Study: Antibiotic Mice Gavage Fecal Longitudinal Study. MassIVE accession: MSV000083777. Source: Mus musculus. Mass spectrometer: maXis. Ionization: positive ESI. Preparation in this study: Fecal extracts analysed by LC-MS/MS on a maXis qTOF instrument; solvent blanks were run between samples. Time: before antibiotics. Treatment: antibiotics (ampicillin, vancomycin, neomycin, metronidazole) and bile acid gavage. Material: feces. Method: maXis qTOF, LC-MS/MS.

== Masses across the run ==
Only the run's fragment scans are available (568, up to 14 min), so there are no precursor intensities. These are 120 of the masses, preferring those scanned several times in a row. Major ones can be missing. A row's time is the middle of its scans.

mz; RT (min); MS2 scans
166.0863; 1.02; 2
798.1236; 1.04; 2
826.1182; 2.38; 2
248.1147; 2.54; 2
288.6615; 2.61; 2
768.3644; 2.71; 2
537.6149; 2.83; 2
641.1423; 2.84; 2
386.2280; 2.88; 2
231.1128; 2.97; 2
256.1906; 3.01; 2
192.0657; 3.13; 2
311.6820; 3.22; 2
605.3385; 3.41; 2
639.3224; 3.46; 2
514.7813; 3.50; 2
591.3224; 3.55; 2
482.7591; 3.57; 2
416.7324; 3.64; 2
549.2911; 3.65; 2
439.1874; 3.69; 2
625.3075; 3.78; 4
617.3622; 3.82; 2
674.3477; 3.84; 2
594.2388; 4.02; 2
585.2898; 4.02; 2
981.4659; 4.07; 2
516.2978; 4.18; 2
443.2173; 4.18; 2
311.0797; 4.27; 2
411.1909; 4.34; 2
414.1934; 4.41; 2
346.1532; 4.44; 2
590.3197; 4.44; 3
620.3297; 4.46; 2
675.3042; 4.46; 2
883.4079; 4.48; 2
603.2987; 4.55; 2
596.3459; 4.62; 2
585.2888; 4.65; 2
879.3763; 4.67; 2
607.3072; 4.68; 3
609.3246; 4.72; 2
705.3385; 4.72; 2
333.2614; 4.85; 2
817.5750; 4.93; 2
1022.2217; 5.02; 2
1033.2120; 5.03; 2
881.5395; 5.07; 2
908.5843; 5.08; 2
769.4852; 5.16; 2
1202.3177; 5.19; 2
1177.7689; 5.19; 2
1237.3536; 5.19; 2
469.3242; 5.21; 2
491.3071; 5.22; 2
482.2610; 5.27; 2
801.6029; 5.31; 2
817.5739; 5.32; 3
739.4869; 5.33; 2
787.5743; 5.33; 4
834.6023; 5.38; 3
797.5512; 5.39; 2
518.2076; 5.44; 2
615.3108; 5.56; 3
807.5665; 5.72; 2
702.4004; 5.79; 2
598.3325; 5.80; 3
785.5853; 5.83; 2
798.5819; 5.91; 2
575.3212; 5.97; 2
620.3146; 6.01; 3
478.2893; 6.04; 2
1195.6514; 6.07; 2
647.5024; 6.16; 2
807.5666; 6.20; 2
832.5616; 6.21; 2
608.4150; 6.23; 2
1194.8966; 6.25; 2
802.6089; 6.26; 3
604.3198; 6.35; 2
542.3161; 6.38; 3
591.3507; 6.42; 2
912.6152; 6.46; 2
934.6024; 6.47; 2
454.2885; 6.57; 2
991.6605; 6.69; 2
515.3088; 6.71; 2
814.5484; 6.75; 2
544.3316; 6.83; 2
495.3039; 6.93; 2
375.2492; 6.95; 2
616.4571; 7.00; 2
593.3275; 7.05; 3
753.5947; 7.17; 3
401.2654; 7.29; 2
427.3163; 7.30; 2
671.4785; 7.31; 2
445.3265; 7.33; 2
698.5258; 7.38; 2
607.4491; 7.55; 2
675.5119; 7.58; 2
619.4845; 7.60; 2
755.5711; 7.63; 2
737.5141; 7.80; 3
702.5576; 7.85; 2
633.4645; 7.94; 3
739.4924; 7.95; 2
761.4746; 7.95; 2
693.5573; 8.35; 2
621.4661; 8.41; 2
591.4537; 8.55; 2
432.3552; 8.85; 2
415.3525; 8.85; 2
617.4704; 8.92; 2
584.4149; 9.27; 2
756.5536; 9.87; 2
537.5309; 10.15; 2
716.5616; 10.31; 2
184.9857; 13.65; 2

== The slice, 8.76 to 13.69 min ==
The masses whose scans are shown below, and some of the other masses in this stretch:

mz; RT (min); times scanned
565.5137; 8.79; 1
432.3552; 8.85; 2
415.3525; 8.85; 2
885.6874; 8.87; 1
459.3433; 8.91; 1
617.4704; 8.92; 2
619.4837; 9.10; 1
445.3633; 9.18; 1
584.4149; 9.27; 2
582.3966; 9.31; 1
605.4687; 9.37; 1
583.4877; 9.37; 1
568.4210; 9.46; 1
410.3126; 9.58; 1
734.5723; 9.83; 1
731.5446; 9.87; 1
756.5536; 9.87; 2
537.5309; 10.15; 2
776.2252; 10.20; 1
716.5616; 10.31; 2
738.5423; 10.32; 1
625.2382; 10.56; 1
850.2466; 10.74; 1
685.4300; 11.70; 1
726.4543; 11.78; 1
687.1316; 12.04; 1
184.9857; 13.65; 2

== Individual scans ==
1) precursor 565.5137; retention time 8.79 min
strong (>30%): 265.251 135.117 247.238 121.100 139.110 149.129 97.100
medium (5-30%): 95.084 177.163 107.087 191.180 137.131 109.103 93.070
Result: Composition C36H69O4+; not identified further.

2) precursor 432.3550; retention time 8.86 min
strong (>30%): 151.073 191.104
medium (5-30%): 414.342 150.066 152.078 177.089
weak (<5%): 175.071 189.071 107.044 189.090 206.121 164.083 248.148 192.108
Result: Candidate ion formulas, none certain: C26H46N3O2+ 0.24.

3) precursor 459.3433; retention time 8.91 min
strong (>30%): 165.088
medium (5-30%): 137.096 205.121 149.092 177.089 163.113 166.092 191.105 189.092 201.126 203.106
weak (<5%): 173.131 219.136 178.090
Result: Tentative composition C29H47O4+. This scan alone may not settle the call. Much of the strong signal is not assigned to this ion.

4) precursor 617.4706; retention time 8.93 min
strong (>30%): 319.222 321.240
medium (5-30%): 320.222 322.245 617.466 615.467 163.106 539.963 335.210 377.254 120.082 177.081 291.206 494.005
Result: Tentative composition C36H66NaO6+. This scan alone may not settle the call.

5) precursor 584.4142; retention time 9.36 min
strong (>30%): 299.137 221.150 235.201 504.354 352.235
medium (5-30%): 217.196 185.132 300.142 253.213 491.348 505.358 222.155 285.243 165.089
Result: Not annotated.

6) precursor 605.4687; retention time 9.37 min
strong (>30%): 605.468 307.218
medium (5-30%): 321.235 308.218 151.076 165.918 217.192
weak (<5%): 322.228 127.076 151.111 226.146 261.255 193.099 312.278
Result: By mass alone: 151.076 C9H11O2+, 127.076 C7H11O2+.

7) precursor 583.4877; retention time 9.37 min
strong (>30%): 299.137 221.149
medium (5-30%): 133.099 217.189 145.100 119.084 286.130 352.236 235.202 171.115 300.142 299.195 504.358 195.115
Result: By mass alone: 145.100 C11H13+.

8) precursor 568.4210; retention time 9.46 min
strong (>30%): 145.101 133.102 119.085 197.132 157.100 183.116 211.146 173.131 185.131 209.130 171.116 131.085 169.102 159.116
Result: By mass alone: 171.116 C13H15+, 157.100 C12H13+, 145.101 C11H13+, 133.102 C10H13+, 119.085 C9H11+.

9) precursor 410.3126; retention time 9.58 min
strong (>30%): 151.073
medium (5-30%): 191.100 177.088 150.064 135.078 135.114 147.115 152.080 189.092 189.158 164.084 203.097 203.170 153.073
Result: Tentative composition C28H41O2+. The selected precursor is its M+1 isotope peak.

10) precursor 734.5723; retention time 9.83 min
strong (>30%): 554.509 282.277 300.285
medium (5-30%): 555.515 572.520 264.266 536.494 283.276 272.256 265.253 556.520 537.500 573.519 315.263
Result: Mass differences fit C6H10O5 to 572.520, C6H12O6 to 554.509. Composition C40H80NO10+; not identified further. This scan alone may not settle the call.

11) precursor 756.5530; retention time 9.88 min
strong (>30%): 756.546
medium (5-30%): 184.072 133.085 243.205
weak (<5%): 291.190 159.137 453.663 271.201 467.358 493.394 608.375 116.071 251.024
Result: Lipid: PC 34:3 (C42H78NO8P, [M+H]+). Sum composition; the individual chains are not resolved.

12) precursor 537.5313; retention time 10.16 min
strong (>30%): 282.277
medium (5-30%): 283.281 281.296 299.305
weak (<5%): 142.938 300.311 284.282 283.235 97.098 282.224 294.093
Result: Tentative composition C34H69N2O2+. This scan alone may not settle the call.

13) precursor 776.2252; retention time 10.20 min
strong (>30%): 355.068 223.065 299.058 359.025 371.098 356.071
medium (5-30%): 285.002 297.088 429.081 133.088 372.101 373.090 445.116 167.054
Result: Reads as siloxane background ion.

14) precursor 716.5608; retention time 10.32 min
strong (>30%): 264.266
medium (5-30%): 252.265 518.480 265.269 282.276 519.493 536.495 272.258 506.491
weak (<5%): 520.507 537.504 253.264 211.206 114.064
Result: Tentative composition C40H78NO9+. This scan alone may not settle the call. Much of the strong signal is not assigned to this ion.

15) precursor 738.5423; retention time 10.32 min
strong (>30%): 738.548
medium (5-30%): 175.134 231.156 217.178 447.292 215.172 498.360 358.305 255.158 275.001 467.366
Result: Likely the lipid HexCer 34:1;O3 (C40H77NO9, [M+Na]+). Another ion of the same compound would help confirm this.

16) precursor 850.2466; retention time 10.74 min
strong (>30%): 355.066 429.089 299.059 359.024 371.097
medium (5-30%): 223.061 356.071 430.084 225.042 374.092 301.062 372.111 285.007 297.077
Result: Reads as siloxane background ion. This scan alone may not settle the call.

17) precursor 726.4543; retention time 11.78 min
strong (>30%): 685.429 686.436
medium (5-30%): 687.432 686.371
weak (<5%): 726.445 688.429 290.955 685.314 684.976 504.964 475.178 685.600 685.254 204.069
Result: Candidate ion formulas, none certain: C35H69NO12P+ 0.09.

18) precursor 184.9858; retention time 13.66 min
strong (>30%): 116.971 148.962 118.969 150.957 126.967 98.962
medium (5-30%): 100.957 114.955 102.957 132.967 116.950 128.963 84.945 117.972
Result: Reads as inorganic or metal-containing ion.

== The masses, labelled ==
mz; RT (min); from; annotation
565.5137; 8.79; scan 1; C36H69O4+
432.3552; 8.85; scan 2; unknown
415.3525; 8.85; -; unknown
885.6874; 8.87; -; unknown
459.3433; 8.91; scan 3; tentatively C29H47O4+ (the spectrum may be mixed)
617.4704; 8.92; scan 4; tentatively C36H66NaO6+
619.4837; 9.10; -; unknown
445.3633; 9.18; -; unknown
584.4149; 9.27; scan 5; unknown
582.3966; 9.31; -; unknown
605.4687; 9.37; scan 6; unknown
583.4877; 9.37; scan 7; unknown
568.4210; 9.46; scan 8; unknown
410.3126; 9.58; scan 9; perhaps an isotope peak of C28H41O2+
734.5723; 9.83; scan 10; probably C40H80NO10+
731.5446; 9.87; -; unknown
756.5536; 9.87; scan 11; PC 34:3, C42H78NO8P [M+H]+
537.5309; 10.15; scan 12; tentatively C34H69N2O2+
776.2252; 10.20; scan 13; probably a siloxane background ion
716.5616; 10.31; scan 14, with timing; probably [M+H]+ of the molecule that gives 738.5423 (likely HexCer 34:1;O3)
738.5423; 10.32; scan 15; likely HexCer 34:1;O3, C40H77NO9 [M+Na]+
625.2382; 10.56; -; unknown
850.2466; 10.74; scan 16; probably a siloxane background ion
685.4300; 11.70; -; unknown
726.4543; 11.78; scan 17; unknown
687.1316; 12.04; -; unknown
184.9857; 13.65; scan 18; probably an inorganic or metal-containing ion

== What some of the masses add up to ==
- At 10.32 min, 2 masses probably come from one molecule, likely HexCer 34:1;O3 (C40H77NO9): 738.5423 [M+Na]+ and 716.5616 [M+H]+.